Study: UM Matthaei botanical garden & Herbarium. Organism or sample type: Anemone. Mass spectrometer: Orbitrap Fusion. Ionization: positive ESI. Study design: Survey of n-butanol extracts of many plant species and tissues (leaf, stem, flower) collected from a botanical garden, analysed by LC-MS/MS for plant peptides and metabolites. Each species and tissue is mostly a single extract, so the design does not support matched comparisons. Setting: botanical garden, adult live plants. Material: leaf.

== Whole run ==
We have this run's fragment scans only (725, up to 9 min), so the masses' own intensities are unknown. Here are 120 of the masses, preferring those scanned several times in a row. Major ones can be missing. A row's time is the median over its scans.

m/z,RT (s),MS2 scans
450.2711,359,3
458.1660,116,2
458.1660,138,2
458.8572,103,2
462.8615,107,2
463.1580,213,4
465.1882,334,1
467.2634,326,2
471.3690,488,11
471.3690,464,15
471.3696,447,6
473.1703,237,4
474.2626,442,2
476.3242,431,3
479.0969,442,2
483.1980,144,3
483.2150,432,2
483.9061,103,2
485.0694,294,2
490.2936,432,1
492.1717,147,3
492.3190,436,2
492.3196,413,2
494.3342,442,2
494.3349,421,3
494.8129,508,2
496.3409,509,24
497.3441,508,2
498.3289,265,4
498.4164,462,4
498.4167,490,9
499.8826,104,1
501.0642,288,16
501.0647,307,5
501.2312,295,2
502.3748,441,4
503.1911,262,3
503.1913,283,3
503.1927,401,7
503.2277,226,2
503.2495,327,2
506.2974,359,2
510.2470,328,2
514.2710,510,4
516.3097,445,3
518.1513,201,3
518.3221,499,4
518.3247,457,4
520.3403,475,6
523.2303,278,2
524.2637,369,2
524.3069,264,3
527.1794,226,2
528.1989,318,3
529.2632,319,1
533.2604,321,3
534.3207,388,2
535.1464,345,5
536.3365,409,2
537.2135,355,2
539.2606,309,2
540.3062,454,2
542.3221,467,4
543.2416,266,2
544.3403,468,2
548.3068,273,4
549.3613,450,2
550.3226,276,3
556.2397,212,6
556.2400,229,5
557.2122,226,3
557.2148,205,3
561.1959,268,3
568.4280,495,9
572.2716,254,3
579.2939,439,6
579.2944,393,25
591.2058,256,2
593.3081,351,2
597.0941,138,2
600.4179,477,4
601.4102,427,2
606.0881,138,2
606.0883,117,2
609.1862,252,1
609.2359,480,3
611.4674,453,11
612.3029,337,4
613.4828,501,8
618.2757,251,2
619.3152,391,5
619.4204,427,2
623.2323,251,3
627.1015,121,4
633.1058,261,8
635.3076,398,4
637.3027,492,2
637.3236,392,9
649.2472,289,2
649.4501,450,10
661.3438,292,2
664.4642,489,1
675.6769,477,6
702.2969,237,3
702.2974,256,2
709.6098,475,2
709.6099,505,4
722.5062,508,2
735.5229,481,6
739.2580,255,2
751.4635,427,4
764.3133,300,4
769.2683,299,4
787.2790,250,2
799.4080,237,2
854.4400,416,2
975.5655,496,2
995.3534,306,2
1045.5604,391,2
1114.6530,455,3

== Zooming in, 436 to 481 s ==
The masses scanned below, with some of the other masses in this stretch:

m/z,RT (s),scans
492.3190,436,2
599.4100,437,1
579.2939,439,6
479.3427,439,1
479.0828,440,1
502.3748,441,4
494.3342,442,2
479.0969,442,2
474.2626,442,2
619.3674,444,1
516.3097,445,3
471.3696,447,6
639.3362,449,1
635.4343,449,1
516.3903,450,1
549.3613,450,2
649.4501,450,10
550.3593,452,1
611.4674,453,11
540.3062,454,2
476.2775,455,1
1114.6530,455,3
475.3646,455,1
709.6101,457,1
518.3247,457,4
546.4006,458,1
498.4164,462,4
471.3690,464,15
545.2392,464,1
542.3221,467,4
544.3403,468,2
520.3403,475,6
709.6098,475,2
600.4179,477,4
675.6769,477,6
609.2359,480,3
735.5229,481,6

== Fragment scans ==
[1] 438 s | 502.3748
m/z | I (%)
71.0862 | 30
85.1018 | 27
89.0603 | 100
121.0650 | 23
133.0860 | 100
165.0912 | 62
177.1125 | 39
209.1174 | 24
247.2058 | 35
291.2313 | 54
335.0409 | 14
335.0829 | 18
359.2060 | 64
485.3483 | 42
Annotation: C27H52NO7+; most likely C27H48O7 as [M+NH4]+. No structure assigned.
Chance of each structure for C27H48O7 [M+NH4]+:
  CCCCCCC(C)(C)c1ccc(OCCOCCOCCOCCOCCOCCO)cc1, p=21%
  CCCCCCCCCc1ccc(OCCOCCOCCOCCOCCOCCO)cc1, p=14%
  not listed, p=65%
Peak formulas, by exact mass:
  71.0862 C5H11+
  85.1018 C6H13+
  121.0650 C8H9O+
  165.0912 C10H13O2+
  209.1174 C12H17O3+
  247.2058 C17H27O+
  359.2060 C18H31O7+
  485.3483 C27H49O7+ (loss of NH3)

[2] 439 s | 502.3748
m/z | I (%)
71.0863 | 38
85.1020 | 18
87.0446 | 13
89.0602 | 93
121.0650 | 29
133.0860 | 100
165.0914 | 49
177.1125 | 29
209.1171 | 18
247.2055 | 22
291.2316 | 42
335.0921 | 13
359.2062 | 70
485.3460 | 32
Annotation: C27H52NO7+; most likely C27H48O7 as [M+NH4]+. No structure assigned. Class: Benzene and substituted derivatives.
Chance of each structure for C27H48O7 [M+NH4]+:
  CCCCCCC(C)(C)c1ccc(OCCOCCOCCOCCOCCOCCO)cc1, p=21%
  CCCCCCCCCc1ccc(OCCOCCOCCOCCOCCOCCO)cc1, p=14%
  not listed, p=65%
Peak formulas, by exact mass:
  71.0863 C5H11+
  85.1020 C6H13+
  87.0446 C4H7O2+
  121.0650 C8H9O+
  165.0914 C10H13O2+
  209.1171 C12H17O3+
  247.2055 C17H27O+
  359.2062 C18H31O7+

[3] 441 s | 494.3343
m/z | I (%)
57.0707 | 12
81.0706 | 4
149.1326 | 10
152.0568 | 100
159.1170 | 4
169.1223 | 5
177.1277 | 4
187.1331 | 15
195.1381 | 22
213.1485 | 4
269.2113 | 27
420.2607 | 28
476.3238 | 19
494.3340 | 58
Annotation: C25H44N5O5+; most likely C25H43N5O5 as [M+H]+. No structure assigned. Class: Imidazopyrimidines.
Peak formulas, by exact mass:
  57.0707 C4H9+
  81.0706 C6H9+
  149.1326 C11H17+
  152.0568 C5H6N5O+
  159.1170 C12H15+
  169.1223 C10H17O2+
  187.1331 C10H19O3+
  195.1381 C12H19O2+
  213.1485 C12H21O3+
  269.2113 C16H29O3+
  420.2607 C21H34N5O4+ (loss of C4H10O)
  476.3238 C25H42N5O4+ (loss of H2O)
  494.3340 C25H44N5O5+ precursor

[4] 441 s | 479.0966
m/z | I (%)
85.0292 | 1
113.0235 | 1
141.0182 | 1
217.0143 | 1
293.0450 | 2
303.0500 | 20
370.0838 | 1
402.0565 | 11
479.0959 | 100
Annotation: Formula candidates: C23H20NaO10+ 0.11. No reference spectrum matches.

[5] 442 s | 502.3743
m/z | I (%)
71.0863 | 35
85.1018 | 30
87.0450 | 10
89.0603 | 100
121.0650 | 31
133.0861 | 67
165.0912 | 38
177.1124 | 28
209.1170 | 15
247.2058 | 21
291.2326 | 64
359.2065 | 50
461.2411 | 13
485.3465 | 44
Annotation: C27H52NO7+; most likely C27H48O7 as [M+NH4]+. No structure assigned. Class: Benzene and substituted derivatives.
Chance of each structure for C27H48O7 [M+NH4]+:
  CCCCCCC(C)(C)c1ccc(OCCOCCOCCOCCOCCOCCO)cc1, p=21%
  CCCCCCCCCc1ccc(OCCOCCOCCOCCOCCOCCO)cc1, p=14%
  not listed, p=65%
Peak formulas, by exact mass:
  71.0863 C5H11+
  85.1018 C6H13+
  87.0450 C4H7O2+
  121.0650 C8H9O+
  165.0912 C10H13O2+
  209.1170 C12H17O3+
  247.2058 C17H27O+
  359.2065 C18H31O7+

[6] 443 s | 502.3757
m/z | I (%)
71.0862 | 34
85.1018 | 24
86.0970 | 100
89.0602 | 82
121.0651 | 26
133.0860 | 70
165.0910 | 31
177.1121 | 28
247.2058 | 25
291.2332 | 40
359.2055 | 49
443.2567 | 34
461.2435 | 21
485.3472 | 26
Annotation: Composition C27H52NO7+; not identified further.
Peak formulas, by exact mass:
  71.0862 C5H11+
  85.1018 C6H13+
  121.0651 C8H9O+
  165.0910 C10H13O2+
  247.2058 C17H27O+
  485.3472 C27H49O7+ (loss of NH3)

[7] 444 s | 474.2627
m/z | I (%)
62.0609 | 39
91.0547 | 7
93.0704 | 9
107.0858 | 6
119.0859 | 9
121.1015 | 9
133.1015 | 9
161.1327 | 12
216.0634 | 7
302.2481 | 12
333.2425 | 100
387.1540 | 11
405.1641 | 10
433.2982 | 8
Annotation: [M+H]+ of LPE 18:4, C23H40NO7P (rule-based lipid annotation).
Peak formulas, by exact mass:
  62.0609 C2H8NO+
  91.0547 C7H7+
  93.0704 C7H9+
  107.0858 C8H11+
  119.0859 C9H11+
  121.1015 C9H13+
  133.1015 C10H13+
  161.1327 C12H17+
  216.0634 C5H15NO6P+
  302.2481 C20H32NO+
  333.2425 C21H33O3+

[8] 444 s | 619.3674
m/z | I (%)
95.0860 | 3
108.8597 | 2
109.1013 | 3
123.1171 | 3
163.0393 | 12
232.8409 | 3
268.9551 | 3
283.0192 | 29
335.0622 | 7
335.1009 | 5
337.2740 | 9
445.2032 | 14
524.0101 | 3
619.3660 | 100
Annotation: By mass alone: 123.1171 C9H15+, 109.1013 C8H13+, 95.0860 C7H11+. No formula scored well. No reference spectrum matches.

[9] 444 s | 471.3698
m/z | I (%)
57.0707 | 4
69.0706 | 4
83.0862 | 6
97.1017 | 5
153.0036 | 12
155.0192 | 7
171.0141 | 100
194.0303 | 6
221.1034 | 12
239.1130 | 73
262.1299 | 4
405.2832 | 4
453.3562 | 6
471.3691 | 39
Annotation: By mass alone: 97.1017 C7H13+, 83.0862 C6H11+. No formula scored well. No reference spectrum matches.

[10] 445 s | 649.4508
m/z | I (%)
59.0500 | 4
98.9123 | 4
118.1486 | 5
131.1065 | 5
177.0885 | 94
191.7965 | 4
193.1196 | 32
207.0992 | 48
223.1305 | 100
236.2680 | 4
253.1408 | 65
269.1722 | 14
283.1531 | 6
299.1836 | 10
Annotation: Formula candidates: C32H66NaO11+ 0.41. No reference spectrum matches.

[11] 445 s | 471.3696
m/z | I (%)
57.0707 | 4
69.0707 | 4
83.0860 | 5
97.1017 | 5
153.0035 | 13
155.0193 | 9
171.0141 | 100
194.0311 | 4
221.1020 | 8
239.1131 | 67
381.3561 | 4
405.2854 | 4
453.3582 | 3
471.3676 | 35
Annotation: By mass alone: 97.1017 C7H13+, 83.0860 C6H11+. No formula scored well. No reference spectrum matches.

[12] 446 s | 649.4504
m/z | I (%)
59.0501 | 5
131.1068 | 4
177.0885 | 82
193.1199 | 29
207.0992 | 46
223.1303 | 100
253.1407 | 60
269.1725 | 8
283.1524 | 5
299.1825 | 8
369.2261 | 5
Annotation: Formula candidates: C32H66NaO11+ 0.31. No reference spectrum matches.

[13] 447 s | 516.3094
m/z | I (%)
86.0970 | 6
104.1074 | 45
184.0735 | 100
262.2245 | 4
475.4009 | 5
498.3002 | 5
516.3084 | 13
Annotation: [M+H]+ of LPC 18:4, C26H46NO7P (rule-based lipid annotation).
Peak formulas, by exact mass:
  86.0970 C5H12N+
  104.1074 C5H14NO+
  184.0735 C5H15NO4P+
  498.3002 C26H45NO6P+ (loss of H2O)
  516.3084 C26H47NO7P+ precursor

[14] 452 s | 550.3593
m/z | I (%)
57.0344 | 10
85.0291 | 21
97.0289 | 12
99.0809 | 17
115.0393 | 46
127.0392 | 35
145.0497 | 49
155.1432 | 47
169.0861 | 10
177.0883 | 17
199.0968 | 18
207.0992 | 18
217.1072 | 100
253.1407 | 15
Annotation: Best ion formula, uncertain: C27H52NO10+.
Peak formulas, by exact mass:
  57.0344 C3H5O+
  85.0291 C4H5O2+
  97.0289 C5H5O2+
  99.0809 C6H11O+
  115.0393 C5H7O3+
  127.0392 C6H7O3+
  145.0497 C6H9O4+
  155.1432 C10H19O+
  169.0861 C9H13O3+
  199.0968 C10H15O4+
  217.1072 C10H17O5+

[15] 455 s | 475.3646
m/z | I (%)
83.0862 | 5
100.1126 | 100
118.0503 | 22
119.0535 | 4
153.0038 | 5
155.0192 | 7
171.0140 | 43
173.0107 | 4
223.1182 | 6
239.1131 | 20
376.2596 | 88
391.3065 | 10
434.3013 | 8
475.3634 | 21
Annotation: By mass alone: 118.0503 C4H8NO3+, 100.1126 C6H14N+, 83.0862 C6H11+. No formula scored well. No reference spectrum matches.

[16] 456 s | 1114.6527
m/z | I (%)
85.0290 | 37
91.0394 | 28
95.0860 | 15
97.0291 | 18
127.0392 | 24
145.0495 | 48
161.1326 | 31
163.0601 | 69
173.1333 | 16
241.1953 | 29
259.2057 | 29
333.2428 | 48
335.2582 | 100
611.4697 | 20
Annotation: By mass alone: 173.1333 C13H17+, 161.1326 C12H17+, 127.0392 C6H7O3+, 97.0291 C5H5O2+, 95.0860 C7H11+, 91.0394 C3H7O3+, 85.0290 C4H5O2+. No formula scored well. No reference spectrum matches.

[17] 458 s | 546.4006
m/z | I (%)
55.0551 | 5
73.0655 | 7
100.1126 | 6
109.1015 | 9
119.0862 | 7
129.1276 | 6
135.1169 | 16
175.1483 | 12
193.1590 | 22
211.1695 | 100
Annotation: C29H56NO8+; most likely C29H52O8 as [M+NH4]+. No structure assigned. A better scan would help confirm this.
Chance of each structure for C29H52O8 [M+NH4]+:
  CCCCCCCCCc1ccc(OCCOCCOCCOCCOCCOCCOCCO)cc1, p=16%
  CCCCCCC(C)(C)c1ccc(OCCOCCOCCOCCOCCOCCOCCO)cc1, p=13%
  not listed, p=71%
Peak formulas, by exact mass:
  55.0551 C4H7+
  73.0655 C4H9O+
  109.1015 C8H13+
  119.0862 C9H11+
  129.1276 C8H17O+
  135.1169 C10H15+
  175.1483 C13H19+
  193.1590 C13H21O+
  211.1695 C13H23O2+

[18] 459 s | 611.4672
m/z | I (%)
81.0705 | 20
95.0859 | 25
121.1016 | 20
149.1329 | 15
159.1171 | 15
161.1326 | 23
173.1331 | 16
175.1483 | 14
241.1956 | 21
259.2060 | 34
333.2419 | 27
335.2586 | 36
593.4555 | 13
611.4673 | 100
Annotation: Composition C39H63O5+; not identified further.
Peak formulas, by exact mass:
  81.0705 C6H9+
  95.0859 C7H11+
  121.1016 C9H13+
  149.1329 C11H17+
  159.1171 C12H15+
  161.1326 C12H17+
  173.1331 C13H17+
  175.1483 C13H19+
  241.1956 C18H25+
  259.2060 C18H27O+
  333.2419 C21H33O3+
  335.2586 C21H35O3+
  593.4555 C39H61O4+ (loss of H2O)
  611.4673 C39H63O5+ precursor

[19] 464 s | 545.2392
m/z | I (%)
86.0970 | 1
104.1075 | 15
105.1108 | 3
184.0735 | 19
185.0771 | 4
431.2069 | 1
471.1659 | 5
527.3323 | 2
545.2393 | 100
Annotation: By mass alone: 104.1075 C5H14NO+, 86.0970 C5H12N+. Often a marker: 104.1075 (choline); isomers are possible. No formula scored well. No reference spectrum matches.

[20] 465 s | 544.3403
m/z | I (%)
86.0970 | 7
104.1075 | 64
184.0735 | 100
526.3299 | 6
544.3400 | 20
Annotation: Fragments are those of a lysophosphatidylcholine. Mass fits LPC 20:4, C28H50NO7P, as [M+H]+. Double-bond position and branching are not determined.
Peak formulas, by exact mass:
  86.0970 C5H12N+
  104.1075 C5H14NO+
  184.0735 C5H15NO4P+
  526.3299 C28H49NO6P+ (loss of H2O)
  544.3400 C28H51NO7P+ precursor

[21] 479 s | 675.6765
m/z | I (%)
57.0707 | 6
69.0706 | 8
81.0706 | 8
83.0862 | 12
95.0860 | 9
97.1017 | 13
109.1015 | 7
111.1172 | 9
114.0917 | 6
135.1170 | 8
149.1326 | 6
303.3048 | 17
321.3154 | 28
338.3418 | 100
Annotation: Best ion formula, uncertain: C44H87N2O2+.
Peak formulas, by exact mass:
  57.0707 C4H9+
  69.0706 C5H9+
  81.0706 C6H9+
  83.0862 C6H11+
  95.0860 C7H11+
  97.1017 C7H13+
  109.1015 C8H13+
  111.1172 C8H15+
  114.0917 C6H12NO+
  135.1170 C10H15+
  149.1326 C11H17+
  303.3048 C22H39+
  321.3154 C22H41O+
  338.3418 C22H44NO+

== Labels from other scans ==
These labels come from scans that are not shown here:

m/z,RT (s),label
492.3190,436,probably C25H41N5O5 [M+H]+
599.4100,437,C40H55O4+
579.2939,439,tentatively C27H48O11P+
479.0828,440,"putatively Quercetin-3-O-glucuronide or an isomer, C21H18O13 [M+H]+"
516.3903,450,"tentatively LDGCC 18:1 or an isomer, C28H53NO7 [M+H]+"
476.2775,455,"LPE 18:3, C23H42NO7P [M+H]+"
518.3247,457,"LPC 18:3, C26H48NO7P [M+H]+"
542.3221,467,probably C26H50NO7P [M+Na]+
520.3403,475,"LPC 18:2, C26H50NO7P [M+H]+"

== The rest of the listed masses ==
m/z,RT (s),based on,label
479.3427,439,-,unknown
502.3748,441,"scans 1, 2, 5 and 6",probably C27H48O7 [M+NH4]+
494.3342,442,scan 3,probably C25H43N5O5 [M+H]+
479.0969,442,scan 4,unknown
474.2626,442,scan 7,"LPE 18:4, C23H40NO7P [M+H]+"
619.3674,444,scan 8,unknown
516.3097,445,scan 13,"LPC 18:4, C26H46NO7P [M+H]+"
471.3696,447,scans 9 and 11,unknown
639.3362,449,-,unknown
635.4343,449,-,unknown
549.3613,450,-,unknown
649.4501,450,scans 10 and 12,unknown
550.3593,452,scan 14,tentatively C27H52NO10+
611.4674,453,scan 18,C39H63O5+
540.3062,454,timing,probably [M+Na]+ of the molecule that gives 518.3247 (LPC 18:3)
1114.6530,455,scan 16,unknown
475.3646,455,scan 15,unknown
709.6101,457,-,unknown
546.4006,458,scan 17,probably C29H52O8 [M+NH4]+
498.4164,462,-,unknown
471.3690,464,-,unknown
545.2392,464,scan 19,unknown
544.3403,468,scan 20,"LPC 20:4, C28H50NO7P [M+H]+"
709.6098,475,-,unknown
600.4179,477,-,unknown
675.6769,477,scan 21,tentatively C44H87N2O2+
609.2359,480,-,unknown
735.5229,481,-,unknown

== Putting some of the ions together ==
- At 457 s, 2 masses probably come from one molecule, LPC 18:3 (C26H48NO7P): 518.3247 [M+H]+ and 540.3062 [M+Na]+.